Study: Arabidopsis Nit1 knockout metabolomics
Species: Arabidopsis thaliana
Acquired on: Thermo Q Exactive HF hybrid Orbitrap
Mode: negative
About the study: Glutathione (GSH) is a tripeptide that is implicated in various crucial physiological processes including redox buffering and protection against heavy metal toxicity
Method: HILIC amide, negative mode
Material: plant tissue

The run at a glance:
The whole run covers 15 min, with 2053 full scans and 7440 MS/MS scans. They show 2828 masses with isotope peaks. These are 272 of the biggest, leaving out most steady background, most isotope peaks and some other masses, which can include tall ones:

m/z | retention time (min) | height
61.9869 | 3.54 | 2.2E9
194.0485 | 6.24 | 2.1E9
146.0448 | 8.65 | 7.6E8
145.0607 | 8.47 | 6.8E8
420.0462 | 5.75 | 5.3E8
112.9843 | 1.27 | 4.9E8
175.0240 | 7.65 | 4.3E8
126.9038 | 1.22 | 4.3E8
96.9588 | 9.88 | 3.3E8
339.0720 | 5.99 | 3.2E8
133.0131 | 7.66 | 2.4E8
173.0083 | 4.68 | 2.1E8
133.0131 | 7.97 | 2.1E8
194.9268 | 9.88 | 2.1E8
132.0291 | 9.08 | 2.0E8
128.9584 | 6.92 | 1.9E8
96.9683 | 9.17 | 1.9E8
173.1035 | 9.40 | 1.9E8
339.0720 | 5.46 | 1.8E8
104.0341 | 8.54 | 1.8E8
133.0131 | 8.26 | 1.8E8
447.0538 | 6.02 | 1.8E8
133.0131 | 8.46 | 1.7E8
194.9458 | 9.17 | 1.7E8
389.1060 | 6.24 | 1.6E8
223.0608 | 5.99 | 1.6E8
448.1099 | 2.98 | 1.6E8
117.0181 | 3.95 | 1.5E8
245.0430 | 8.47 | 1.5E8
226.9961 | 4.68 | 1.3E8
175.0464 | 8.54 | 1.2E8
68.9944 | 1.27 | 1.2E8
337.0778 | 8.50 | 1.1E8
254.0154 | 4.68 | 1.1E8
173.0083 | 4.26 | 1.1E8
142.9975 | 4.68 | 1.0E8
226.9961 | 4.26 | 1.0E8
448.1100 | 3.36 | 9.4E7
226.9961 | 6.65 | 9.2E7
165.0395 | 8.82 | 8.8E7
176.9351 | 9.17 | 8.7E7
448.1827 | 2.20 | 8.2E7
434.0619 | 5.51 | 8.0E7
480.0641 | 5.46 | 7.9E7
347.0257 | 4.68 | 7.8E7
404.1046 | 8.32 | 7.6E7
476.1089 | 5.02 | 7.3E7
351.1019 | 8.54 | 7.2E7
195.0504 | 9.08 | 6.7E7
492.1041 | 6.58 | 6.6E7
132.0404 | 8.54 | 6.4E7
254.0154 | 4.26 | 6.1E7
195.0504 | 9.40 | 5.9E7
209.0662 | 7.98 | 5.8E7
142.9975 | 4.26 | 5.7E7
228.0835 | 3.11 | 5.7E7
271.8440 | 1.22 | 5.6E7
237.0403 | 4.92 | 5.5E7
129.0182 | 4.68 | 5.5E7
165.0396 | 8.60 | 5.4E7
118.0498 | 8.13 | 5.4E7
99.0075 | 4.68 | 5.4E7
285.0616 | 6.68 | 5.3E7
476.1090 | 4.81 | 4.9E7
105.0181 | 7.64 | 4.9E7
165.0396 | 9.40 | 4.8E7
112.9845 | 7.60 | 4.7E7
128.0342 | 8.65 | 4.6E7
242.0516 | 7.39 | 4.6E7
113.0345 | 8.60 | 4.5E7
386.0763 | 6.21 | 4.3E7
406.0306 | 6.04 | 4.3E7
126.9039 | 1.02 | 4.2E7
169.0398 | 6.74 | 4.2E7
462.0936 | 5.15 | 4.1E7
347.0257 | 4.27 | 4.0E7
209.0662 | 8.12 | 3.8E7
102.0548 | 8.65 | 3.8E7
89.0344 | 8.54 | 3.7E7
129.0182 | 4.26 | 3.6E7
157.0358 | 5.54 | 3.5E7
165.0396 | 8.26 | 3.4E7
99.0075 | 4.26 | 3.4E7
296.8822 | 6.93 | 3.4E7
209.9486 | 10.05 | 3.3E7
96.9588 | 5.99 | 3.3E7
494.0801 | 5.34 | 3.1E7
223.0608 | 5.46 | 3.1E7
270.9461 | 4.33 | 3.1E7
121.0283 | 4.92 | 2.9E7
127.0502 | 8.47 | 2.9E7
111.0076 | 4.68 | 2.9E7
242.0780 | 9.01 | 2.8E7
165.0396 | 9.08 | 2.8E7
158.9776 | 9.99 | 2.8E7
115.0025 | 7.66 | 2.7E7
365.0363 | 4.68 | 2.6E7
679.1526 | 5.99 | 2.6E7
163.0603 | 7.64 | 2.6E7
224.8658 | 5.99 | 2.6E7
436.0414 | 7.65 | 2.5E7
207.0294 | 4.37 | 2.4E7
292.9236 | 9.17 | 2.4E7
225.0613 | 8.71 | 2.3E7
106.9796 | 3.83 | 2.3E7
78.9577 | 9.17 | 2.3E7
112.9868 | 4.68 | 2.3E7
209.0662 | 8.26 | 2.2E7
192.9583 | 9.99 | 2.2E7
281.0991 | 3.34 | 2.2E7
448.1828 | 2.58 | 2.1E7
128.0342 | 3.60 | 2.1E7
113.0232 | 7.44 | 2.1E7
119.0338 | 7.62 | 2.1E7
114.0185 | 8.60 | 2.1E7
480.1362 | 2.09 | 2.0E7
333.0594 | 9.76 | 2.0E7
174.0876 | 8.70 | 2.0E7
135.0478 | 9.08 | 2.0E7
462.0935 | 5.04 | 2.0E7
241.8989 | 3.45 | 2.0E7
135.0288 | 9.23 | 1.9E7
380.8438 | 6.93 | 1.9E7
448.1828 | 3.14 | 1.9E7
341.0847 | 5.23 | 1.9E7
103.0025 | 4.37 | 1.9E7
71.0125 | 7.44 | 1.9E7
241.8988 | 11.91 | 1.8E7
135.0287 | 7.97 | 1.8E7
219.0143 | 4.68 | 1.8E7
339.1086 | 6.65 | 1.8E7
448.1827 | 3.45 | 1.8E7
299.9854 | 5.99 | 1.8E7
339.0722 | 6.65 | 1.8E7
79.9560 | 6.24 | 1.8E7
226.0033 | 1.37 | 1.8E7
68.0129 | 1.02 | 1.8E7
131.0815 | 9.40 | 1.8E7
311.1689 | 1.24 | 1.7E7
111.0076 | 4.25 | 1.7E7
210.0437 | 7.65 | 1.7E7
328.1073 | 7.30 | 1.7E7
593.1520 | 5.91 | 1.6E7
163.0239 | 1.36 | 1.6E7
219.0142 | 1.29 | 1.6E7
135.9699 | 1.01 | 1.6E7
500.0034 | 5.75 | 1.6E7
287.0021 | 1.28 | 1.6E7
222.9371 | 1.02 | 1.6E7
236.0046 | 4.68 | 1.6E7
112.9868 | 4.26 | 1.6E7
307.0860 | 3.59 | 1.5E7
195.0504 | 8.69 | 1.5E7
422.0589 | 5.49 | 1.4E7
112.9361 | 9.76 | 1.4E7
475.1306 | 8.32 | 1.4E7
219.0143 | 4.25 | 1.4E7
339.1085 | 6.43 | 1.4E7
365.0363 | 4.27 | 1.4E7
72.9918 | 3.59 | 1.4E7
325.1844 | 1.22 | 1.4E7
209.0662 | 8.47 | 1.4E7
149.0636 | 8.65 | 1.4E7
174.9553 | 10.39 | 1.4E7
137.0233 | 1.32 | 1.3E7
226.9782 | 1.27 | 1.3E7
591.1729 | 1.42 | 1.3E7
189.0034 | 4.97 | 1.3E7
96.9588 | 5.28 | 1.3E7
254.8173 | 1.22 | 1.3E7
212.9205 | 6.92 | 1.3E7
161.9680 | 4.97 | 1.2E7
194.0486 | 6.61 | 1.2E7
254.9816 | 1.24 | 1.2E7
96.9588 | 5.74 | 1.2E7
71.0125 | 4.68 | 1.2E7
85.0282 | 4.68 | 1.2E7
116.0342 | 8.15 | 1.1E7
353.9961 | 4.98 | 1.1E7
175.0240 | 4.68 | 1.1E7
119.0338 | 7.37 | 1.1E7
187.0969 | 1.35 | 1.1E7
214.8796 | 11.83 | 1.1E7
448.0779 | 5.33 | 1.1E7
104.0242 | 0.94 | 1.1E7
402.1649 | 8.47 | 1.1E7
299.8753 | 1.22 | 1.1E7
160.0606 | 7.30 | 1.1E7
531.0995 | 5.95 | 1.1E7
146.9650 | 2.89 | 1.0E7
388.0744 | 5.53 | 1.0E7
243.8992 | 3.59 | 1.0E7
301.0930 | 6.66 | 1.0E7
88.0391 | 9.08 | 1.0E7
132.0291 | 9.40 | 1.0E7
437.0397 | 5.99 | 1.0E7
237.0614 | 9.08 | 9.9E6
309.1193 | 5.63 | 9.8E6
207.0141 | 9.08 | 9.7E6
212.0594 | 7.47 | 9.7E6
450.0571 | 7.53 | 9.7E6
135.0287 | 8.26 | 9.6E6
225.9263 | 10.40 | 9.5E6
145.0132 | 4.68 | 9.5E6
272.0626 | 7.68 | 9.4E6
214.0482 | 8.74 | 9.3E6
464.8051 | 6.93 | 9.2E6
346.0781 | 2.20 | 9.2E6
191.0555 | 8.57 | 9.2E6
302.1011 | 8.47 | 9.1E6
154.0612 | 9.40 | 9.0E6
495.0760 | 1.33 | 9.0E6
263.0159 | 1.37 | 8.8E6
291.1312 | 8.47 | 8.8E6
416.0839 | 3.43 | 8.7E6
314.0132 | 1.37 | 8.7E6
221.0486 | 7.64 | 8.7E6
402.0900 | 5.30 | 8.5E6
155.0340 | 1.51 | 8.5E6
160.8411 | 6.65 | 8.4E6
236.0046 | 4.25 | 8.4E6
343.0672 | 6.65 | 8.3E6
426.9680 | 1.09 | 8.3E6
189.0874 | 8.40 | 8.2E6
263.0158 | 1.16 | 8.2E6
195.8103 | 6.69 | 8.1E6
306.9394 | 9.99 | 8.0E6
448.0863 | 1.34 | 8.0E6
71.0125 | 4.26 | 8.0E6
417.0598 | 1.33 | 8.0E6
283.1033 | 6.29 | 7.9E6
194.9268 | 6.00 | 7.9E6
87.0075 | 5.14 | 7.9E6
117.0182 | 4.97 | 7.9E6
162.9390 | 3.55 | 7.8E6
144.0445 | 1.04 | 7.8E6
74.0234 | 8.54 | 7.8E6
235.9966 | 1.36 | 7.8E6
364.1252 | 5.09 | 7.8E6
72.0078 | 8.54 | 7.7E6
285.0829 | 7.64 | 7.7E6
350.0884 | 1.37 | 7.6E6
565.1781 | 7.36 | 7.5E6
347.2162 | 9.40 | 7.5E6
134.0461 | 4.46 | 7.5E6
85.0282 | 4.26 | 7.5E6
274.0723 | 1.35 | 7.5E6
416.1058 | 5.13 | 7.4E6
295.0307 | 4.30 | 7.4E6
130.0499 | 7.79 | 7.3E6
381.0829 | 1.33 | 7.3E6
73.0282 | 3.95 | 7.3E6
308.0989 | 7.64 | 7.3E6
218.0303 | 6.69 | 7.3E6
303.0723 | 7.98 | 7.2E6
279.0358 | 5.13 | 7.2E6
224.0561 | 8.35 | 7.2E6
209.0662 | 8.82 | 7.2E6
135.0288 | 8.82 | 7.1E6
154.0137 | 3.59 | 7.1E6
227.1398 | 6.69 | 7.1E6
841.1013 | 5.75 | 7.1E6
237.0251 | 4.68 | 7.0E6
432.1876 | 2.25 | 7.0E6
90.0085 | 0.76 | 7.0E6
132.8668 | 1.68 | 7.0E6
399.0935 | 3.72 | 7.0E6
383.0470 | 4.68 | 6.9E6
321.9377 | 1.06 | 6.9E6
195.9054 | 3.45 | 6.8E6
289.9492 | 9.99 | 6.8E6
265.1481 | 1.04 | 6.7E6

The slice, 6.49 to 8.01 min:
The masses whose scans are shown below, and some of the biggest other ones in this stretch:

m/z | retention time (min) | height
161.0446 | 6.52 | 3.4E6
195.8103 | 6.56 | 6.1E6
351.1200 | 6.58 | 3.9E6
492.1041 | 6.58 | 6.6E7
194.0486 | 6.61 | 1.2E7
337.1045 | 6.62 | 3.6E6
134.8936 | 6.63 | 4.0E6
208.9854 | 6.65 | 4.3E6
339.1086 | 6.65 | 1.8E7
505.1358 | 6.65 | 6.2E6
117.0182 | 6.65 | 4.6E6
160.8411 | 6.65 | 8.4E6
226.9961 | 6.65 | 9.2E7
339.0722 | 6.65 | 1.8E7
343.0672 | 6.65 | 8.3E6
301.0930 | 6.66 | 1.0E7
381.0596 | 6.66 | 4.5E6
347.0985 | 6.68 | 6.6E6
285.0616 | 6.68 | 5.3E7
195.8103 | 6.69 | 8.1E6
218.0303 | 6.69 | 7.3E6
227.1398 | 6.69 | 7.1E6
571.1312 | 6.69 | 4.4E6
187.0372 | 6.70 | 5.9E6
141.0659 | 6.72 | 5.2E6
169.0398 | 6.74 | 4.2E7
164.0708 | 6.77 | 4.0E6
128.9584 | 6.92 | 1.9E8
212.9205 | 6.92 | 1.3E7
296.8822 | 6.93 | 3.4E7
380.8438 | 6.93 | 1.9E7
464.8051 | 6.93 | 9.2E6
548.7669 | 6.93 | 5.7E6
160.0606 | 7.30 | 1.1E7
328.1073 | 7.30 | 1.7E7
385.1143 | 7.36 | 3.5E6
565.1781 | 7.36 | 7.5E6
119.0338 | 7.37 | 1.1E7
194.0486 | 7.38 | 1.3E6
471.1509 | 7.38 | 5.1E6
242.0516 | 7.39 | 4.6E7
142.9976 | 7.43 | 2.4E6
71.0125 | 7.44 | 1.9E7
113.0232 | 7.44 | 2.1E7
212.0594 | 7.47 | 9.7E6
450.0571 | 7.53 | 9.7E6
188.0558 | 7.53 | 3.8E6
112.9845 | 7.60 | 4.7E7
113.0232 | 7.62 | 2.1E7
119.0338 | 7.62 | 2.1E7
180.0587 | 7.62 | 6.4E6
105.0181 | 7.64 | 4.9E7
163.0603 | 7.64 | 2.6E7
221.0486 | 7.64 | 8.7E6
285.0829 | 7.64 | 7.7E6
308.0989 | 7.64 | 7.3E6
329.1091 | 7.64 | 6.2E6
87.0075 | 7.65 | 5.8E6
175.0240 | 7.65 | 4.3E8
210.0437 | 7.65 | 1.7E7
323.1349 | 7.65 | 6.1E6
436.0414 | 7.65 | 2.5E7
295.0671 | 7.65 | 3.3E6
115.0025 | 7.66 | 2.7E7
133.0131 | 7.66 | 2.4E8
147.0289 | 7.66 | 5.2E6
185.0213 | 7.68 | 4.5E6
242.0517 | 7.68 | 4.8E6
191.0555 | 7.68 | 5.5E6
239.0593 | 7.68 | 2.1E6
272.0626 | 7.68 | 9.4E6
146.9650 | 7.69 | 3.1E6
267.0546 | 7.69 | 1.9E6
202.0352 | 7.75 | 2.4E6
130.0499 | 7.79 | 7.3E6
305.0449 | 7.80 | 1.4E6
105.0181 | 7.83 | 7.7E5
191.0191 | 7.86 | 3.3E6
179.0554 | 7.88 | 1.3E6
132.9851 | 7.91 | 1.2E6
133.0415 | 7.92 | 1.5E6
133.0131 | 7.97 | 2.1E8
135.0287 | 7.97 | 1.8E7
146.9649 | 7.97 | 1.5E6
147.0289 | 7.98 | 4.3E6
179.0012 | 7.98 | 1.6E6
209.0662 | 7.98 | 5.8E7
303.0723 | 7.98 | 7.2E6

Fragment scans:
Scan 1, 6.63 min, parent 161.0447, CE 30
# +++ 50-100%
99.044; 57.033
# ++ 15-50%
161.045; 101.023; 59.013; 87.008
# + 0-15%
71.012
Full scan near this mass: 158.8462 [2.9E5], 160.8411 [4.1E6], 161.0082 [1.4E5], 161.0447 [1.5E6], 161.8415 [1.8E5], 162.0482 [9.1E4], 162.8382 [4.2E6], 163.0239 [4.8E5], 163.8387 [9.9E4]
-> Ion formula C6H9O5-; adduct and structure open. Estimated probability 1.00. Likely class: Fatty Acyls.
Fragment ions: 57.033 = C3H5O-; 59.013 = C2H3O2-; 71.012 = C3H3O2- (loss of C3H6O3); 87.008 = C3H3O3- (loss of C3H6O2); 99.044 = C5H7O2- (loss of CH2O3); 101.023 = C4H5O3- (loss of C2H4O2); 161.045 = precursor

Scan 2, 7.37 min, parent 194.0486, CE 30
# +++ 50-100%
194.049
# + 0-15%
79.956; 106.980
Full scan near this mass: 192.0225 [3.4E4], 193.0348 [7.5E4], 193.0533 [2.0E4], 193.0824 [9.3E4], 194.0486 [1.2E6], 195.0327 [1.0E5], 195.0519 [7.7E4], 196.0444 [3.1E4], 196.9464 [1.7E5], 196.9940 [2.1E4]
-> Ion formula C6H12NO4S-; adduct and structure open. Estimated probability 1.00.
Fragment ions: 106.980 = C2H3O3S- (loss of C4H9NO); 194.049 = precursor

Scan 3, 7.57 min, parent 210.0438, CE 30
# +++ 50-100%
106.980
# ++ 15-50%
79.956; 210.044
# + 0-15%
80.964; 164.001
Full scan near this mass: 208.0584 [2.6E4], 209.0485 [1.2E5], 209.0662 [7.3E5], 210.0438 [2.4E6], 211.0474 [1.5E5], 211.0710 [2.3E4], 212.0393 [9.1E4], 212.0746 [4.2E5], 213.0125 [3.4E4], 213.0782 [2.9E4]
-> Ion C6H12NO5S-, likely [M-H]- of C6H13NO5S; structure open. Estimated probability 0.75. Likely class: Organic sulfonic acids and derivatives.
Fragment ions: 106.980 = C2H3O3S-; 210.044 = precursor
Ranked candidates for C6H13NO5S [M-H]-: O=S(=O)(O)CC[N+]1([O-])CCOCC1 (in silico) 0.12; CCON(CCS(=O)(=O)O)C(C)=O (in silico) 0.03; something else 0.85

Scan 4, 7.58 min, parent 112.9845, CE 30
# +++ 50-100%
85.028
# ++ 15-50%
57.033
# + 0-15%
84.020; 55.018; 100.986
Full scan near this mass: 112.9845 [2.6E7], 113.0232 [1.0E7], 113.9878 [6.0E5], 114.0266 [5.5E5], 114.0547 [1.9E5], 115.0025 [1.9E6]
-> No annotation.

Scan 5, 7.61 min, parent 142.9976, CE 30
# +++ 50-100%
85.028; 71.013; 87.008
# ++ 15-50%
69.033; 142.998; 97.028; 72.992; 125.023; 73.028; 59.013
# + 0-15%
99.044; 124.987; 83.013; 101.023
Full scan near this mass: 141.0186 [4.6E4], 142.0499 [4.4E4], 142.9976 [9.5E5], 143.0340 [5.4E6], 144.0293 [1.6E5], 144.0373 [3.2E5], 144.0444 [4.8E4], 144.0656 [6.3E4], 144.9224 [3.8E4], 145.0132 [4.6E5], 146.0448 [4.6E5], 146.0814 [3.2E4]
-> Ion formula C5H3O5-; adduct and structure open. Estimated probability 1.00. The spectrum may be mixed.
Fragment ions: 59.013 = C2H3O2- (loss of C3O3); 71.013 = C3H3O2- (loss of C2O3); 72.992 = C2HO3- (loss of C3H2O2); 87.008 = C3H3O3- (loss of C2O2); 142.998 = precursor

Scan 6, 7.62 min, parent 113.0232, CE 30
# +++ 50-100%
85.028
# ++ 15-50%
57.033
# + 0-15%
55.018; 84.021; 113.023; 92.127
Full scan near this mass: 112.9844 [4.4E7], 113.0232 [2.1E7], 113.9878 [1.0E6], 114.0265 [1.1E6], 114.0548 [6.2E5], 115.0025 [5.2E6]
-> Losses from the precursor: CO to 85.028. By mass alone: 85.028 C4H5O2-, 57.033 C3H5O-, 55.018 C3H3O-. The spectrum may be mixed.

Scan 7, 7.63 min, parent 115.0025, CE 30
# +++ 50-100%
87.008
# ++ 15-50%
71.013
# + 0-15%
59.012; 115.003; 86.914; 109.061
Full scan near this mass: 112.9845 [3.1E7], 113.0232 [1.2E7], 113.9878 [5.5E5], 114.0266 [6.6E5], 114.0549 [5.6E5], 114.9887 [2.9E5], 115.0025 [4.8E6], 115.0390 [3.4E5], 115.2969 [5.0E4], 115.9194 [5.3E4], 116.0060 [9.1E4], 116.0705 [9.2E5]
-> Losses from the precursor: CO to 87.008, CO2 to 71.013. By mass alone: 87.008 C3H3O3-, 71.013 C3H3O2-, 59.012 C2H3O2-.

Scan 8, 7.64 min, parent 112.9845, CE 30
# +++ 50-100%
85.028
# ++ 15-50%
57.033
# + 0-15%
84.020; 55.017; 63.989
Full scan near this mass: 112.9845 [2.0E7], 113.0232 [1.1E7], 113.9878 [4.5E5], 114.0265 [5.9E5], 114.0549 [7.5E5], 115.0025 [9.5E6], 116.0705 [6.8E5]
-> No confident match or formula.

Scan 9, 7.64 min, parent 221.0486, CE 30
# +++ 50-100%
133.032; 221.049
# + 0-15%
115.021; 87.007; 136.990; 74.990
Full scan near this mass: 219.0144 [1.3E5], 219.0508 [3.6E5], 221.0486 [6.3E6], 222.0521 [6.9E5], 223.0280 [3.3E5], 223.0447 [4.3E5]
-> Ion formula probably C8H13O5S-. Estimated probability 0.64.
Fragment ions: 87.007 = C3H3O3-; 115.021 = C5H7OS-; 133.032 = C5H9O2S- (loss of C3H4O3); 221.049 = precursor

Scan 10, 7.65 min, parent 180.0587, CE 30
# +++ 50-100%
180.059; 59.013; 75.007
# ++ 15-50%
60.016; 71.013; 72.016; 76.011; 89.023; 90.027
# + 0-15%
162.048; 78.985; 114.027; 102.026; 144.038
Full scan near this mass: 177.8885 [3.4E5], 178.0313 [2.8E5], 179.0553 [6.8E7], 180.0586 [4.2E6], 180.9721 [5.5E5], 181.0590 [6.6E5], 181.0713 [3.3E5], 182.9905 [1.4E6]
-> Unknown.

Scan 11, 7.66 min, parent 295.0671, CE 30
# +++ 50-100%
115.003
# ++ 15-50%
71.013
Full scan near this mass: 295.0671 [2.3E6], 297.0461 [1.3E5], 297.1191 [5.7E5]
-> Ion C10H15O10-, likely [M-H]- of C10H16O10; structure open. Estimated probability 0.98.
Fragment ions: 71.013 = C3H3O2-; 115.003 = C4H3O4-
Ranked candidates for C10H16O10 [M-H]-: O=C(O)C=CC(=O)OC(O)C(O)C(O)C(O)C(O)CO 0.14; Malic acid-1-O-glucopyranoside, O=C(O)CC(OC1OC(CO)C(O)C(O)C1O)C(=O)O 0.07; O=CC(OC(=O)C(O)CC(=O)O)C(O)C(O)C(O)CO 0.03; something else 0.76

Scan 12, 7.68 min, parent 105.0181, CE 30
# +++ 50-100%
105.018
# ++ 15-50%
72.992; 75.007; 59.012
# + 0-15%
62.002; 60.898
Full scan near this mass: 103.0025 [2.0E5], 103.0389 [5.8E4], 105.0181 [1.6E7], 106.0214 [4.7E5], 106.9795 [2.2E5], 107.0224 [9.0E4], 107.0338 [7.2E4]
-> Ion formula probably C3H5O4-. Estimated probability 0.85.
Fragment ions: 59.012 = C2H3O2- (loss of CH2O2); 72.992 = C2HO3- (loss of CH4O); 75.007 = C2H3O3- (loss of CH2O); 105.018 = precursor

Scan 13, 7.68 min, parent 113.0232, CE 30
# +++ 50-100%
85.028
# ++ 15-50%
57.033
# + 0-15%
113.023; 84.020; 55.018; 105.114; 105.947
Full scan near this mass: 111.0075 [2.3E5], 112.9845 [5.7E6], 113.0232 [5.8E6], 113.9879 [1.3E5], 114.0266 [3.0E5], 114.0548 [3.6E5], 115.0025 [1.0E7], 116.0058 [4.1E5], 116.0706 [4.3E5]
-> Losses from the precursor: CO to 85.028. By mass alone: 85.028 C4H5O2-, 57.033 C3H5O-, 55.018 C3H3O-. The spectrum may be mixed.

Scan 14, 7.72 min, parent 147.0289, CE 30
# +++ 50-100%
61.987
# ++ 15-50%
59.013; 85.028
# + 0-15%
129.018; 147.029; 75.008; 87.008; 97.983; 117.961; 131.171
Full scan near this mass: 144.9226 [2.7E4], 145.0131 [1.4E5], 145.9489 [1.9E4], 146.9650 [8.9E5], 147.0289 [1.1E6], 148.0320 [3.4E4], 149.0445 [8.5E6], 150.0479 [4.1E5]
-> Ion formula C5H7O5-; adduct and structure open. Some main peaks are unassigned, so the spectrum may be mixed.

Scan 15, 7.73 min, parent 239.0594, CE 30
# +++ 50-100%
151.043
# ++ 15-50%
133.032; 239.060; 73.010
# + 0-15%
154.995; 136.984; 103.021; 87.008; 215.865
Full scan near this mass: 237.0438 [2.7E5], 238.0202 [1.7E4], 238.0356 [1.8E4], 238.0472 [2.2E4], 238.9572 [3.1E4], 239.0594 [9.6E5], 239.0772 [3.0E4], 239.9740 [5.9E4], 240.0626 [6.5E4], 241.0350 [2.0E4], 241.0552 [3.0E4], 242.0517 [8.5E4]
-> Ion formula probably C8H15O6S-. Estimated probability 0.80.
Fragment ions: 73.010 = C3H5S-; 103.021 = C4H7OS-; 133.032 = C5H9O2S-; 151.043 = C5H11O3S- (loss of C3H4O3); 239.060 = precursor

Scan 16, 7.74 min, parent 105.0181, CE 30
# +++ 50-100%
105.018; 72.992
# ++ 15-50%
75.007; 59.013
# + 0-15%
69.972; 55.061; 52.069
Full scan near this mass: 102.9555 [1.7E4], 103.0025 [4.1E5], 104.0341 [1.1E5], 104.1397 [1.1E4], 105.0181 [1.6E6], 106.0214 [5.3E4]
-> Ion formula probably C3H5O4-. Estimated probability 0.85.
Fragment ions: 59.013 = C2H3O2- (loss of CH2O2); 72.992 = C2HO3- (loss of CH4O); 75.007 = C2H3O3- (loss of CH2O); 105.018 = precursor

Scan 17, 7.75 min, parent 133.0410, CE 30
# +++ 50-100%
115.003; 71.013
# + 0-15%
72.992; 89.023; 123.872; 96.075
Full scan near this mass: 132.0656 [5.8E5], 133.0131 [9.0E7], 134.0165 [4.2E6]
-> No confident match or formula. The spectrum may be mixed.

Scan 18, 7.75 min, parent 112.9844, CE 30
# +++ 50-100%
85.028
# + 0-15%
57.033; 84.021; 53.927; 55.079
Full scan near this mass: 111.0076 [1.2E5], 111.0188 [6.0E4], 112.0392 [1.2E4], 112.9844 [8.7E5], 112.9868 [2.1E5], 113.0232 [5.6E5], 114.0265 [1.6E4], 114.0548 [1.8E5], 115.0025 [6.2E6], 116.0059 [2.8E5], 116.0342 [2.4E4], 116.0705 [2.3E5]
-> Not annotated.

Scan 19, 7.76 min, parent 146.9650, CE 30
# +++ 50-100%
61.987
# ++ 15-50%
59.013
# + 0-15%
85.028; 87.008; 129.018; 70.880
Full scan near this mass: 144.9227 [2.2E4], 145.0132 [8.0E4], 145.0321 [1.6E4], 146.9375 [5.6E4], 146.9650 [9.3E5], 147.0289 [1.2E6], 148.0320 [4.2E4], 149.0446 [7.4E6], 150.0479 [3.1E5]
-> Unknown. The spectrum may be mixed.

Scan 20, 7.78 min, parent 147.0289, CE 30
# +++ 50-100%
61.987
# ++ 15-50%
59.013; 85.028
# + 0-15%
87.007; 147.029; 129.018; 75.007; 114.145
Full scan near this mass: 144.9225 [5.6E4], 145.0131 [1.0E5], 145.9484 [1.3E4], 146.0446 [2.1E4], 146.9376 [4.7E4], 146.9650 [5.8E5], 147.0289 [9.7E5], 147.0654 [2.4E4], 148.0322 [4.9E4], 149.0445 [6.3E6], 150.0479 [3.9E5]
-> Ion formula C5H7O5-; adduct and structure open. Estimated probability 0.92.
Fragment ions: 59.013 = C2H3O2- (loss of C3H4O3); 75.007 = C2H3O3- (loss of C3H4O2); 85.028 = C4H5O2- (loss of CH2O3); 87.007 = C3H3O3- (loss of C2H4O2); 129.018 = C5H5O4- (loss of H2O); 147.029 = precursor

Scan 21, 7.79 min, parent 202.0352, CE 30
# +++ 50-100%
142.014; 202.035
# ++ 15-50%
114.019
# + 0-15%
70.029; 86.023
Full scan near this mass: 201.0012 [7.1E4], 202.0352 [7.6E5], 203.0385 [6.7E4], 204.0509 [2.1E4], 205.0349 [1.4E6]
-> Ion formula probably C7H8NO6-. Estimated probability 0.73.
Fragment ions: 114.019 = C4H4NO3- (loss of C3H4O3); 142.014 = C5H4NO4- (loss of C2H4O2); 202.035 = precursor

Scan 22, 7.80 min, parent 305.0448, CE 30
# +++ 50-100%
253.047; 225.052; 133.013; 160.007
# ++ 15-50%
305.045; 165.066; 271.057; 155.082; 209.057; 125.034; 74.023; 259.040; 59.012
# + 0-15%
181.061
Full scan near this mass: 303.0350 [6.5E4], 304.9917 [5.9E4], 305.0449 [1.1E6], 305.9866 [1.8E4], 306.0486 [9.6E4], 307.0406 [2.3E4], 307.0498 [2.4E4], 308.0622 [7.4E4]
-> Ion formula probably C10H13N2O7S-. Estimated probability 0.81.
Fragment ions: 59.012 = C2H3O2-; 74.023 = C2H4NO2-; 125.034 = C5H5N2O2-; 133.013 = C4H5O5-; 155.082 = C7H11N2O2-; 160.007 = C5H6NO3S-; 165.066 = C8H9N2O2-; 181.061 = C8H9N2O3-; 305.045 = precursor

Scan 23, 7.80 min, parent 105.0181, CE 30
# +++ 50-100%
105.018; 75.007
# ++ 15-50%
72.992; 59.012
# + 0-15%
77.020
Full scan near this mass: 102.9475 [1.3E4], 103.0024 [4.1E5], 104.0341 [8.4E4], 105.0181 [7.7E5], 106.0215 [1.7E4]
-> Ion formula probably C3H5O4-. Estimated probability 0.85.
Fragment ions: 59.012 = C2H3O2- (loss of CH2O2); 72.992 = C2HO3- (loss of CH4O); 75.007 = C2H3O3- (loss of CH2O); 105.018 = precursor

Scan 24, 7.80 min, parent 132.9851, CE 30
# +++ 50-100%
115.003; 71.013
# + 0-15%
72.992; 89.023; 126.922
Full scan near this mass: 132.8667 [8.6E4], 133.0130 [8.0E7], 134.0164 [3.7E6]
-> Unassigned. The spectrum may be mixed.

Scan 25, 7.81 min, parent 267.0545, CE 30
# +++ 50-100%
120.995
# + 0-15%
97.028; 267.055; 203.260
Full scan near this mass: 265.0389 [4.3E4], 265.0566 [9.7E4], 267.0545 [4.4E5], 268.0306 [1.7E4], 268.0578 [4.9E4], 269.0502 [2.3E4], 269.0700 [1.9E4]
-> Ion formula probably C9H15O7S-. Estimated probability 0.76. Likely class: Carboxylic acids and derivatives.
Fragment ions: 120.995 = C3H5O3S-; 267.055 = precursor

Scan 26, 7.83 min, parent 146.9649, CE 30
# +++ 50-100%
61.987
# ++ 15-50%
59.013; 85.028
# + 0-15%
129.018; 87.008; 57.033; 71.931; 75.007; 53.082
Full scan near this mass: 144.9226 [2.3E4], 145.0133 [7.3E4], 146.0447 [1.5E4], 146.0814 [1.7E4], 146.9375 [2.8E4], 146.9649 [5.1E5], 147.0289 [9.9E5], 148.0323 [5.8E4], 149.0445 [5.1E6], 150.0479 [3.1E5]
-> No annotation. The spectrum may be mixed.

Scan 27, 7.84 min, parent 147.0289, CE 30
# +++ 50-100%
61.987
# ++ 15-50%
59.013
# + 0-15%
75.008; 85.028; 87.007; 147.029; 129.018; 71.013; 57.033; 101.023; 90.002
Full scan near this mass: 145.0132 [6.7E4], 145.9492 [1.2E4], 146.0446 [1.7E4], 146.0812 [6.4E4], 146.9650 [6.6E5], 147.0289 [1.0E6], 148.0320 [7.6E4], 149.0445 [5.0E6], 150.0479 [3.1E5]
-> Ion formula C5H7O5-; adduct and structure open. Some main peaks are unassigned, so the spectrum may be mixed.

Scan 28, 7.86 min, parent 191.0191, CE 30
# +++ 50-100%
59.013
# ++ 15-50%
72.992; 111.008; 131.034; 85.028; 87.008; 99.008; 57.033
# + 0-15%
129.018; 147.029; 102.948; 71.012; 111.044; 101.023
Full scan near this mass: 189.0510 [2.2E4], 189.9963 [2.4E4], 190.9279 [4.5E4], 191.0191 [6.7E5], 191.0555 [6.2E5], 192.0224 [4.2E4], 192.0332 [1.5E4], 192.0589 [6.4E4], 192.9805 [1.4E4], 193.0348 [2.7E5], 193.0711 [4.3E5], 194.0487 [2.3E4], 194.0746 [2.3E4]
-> Ion formula probably C6H7O7-. Estimated probability 0.69. The spectrum may be mixed.
Fragment ions: 57.033 = C3H5O-; 59.013 = C2H3O2-; 71.012 = C3H3O2-; 72.992 = C2HO3-; 85.028 = C4H5O2-; 87.008 = C3H3O3-; 99.008 = C4H3O3- (loss of C2H4O4); 101.023 = C4H5O3- (loss of C2H2O4); 111.008 = C5H3O3- (loss of CH4O4); 129.018 = C5H5O4- (loss of CH2O3); 147.029 = C5H7O5- (loss of CO2)
Ranked candidates for C6H8O7 [M-H]-: O=CC(O)C(O)C(=O)C(O)C(=O)O (in silico) 0.13; Glucaro-1,4-lactone, O=C1OC(C(O)C(=O)O)C(O)C1O 0.03; galactaro-1,5-lactone, O=C1OC(C(=O)O)C(O)C(O)C1O 0.03; something else 0.81

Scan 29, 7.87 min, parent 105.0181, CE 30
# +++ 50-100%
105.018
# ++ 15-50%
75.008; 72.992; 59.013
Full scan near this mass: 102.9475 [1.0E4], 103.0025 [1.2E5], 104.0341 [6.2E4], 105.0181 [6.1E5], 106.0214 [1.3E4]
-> Ion formula probably C3H5O4-. Estimated probability 0.85.
Fragment ions: 59.013 = C2H3O2- (loss of CH2O2); 72.992 = C2HO3- (loss of CH4O); 75.008 = C2H3O3- (loss of CH2O); 105.018 = precursor

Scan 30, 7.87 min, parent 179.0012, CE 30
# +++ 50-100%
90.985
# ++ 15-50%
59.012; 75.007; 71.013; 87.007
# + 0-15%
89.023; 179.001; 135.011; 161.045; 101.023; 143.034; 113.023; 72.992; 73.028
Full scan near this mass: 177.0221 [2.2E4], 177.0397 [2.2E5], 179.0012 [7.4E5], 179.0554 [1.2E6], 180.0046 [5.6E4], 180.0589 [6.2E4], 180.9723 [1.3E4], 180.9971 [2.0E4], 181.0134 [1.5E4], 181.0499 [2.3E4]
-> Tentative formulas, best first: C5H7O5S-, score 0.93. Top candidate: [M-H]- of C5H8O5S. Under C5H7O5S-: fragment formulas: 135.011 C4H7O3S-, 101.023 C4H5O3-, 90.985 C2H3O2S-, 89.023 C3H5O3-, 87.007 C3H3O3-, 75.007 C2H3O3-, 71.013 C3H3O2-, 59.012 C2H3O2-. The spectrum may be mixed.

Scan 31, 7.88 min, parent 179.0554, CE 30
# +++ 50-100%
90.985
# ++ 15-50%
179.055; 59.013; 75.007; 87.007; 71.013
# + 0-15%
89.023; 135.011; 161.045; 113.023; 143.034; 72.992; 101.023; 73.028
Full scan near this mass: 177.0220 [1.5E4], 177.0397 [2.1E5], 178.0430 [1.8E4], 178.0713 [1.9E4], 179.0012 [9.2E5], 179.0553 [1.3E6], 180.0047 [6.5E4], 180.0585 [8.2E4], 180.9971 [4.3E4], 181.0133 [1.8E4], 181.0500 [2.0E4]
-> Ion formula C6H11O6-; adduct and structure open. Estimated probability 0.94.
Fragment ions: 59.013 = C2H3O2-; 71.013 = C3H3O2-; 75.007 = C2H3O3-; 87.007 = C3H3O3- (loss of C3H8O3); 89.023 = C3H5O3- (loss of C3H6O3); 161.045 = C6H9O5- (loss of H2O); 179.055 = precursor

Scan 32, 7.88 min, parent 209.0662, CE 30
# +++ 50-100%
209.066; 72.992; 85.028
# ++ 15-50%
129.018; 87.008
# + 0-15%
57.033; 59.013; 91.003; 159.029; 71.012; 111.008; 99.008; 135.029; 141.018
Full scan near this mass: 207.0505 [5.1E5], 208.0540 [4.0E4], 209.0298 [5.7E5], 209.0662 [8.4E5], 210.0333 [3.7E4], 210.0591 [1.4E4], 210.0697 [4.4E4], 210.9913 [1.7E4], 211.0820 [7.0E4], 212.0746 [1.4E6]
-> By mass alone: 87.008 C3H3O3-, 85.028 C4H5O2-, 72.992 C2HO3-, 71.012 C3H3O2-, 59.013 C2H3O2-, 57.033 C3H5O-.

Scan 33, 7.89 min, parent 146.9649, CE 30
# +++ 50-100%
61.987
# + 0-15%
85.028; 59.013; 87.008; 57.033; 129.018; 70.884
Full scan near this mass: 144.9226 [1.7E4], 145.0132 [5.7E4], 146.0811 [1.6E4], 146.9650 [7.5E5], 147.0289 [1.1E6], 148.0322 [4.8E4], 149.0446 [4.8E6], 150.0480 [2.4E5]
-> Not annotated. The spectrum may be mixed.

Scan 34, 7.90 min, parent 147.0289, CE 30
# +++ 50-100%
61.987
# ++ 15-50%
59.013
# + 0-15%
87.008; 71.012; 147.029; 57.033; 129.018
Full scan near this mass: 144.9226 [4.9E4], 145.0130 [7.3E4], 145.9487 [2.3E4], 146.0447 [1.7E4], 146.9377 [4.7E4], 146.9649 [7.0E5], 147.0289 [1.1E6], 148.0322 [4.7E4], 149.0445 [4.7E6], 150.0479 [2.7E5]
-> Ion formula C5H7O5-; adduct and structure open. Some main peaks are unassigned, so the spectrum may be mixed.

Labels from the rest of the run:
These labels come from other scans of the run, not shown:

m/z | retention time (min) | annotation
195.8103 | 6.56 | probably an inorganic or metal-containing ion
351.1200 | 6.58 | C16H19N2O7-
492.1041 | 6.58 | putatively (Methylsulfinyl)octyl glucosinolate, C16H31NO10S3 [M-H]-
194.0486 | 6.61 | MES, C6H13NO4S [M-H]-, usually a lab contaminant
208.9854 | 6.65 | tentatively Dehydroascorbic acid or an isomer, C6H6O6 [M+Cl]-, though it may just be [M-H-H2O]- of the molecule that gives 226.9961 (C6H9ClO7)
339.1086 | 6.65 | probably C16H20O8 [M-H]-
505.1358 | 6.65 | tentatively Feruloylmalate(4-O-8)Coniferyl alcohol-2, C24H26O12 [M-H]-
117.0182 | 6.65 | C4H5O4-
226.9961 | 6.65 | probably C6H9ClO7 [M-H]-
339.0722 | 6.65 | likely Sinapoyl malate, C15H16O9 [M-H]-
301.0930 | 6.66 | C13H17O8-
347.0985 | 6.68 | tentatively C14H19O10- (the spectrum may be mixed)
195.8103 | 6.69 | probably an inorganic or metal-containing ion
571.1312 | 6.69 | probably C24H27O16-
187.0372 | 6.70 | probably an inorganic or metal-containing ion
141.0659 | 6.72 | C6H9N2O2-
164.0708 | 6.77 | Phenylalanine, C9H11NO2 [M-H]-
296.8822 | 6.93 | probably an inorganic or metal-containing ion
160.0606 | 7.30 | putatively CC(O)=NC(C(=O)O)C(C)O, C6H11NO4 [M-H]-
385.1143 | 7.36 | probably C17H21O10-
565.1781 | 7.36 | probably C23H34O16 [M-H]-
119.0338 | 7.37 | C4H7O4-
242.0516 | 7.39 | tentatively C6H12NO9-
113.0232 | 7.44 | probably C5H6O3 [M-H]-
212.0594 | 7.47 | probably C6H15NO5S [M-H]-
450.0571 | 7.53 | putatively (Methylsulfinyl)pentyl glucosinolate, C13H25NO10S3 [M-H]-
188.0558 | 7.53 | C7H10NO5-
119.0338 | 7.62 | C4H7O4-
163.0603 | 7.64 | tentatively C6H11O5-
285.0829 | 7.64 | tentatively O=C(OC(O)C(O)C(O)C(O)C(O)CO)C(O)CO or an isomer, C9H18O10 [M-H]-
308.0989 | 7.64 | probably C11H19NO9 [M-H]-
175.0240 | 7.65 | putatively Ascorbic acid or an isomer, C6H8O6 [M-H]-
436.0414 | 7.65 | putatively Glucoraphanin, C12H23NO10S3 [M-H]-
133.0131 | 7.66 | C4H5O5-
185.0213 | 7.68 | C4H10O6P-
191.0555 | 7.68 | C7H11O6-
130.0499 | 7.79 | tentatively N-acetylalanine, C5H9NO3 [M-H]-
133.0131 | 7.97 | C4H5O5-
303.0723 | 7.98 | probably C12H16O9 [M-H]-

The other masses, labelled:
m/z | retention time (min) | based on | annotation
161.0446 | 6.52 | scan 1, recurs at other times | C6H9O5- (perhaps background, or a peak's tail)
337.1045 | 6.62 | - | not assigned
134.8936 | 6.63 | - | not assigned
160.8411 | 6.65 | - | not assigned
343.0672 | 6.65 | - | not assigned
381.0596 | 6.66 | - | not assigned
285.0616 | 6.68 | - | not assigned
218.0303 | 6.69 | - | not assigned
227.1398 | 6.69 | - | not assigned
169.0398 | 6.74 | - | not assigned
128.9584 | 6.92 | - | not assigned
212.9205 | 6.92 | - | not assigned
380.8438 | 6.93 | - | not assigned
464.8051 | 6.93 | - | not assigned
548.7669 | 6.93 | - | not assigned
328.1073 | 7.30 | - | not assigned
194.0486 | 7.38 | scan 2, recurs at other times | C6H12NO4S- (perhaps background, or a peak's tail)
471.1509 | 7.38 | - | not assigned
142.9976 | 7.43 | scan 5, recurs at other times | C5H3O5- (the spectrum may be mixed) (perhaps background, or a peak's tail)
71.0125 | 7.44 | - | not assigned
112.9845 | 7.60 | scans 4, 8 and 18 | not assigned
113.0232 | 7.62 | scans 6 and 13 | not assigned
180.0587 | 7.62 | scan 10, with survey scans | probably an isotope peak of 179.0553
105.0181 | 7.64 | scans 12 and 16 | tentatively C3H5O4-
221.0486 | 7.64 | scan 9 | tentatively C8H13O5S-
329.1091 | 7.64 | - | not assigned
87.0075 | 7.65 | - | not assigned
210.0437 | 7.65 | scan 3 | probably C6H13NO5S [M-H]-
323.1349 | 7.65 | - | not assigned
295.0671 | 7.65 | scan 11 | probably C10H16O10 [M-H]-
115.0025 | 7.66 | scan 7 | not assigned
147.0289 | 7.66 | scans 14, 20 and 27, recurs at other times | probably C5H7O5- (the spectrum may be mixed) (perhaps background, or a peak's tail)
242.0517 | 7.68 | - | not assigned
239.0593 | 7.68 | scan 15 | tentatively C8H15O6S-
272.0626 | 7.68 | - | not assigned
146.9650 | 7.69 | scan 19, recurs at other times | not assigned (perhaps background, or a peak's tail)
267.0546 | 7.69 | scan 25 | tentatively C9H15O7S-
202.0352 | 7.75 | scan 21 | tentatively C7H8NO6-
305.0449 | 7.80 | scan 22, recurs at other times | tentatively C10H13N2O7S- (perhaps background, or a peak's tail)
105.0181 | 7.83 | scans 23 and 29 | tentatively C3H5O4-
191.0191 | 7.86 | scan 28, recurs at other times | tentatively C6H7O7- (the spectrum may be mixed) (perhaps background, or a peak's tail)
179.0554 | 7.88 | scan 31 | C6H11O6-
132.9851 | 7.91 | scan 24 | not assigned
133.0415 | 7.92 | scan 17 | not assigned
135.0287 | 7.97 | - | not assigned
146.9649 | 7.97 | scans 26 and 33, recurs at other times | not assigned (perhaps background, or a peak's tail)
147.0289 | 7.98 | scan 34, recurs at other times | probably C5H7O5- (the spectrum may be mixed) (perhaps background, or a peak's tail)
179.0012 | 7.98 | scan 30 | not assigned
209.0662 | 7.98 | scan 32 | not assigned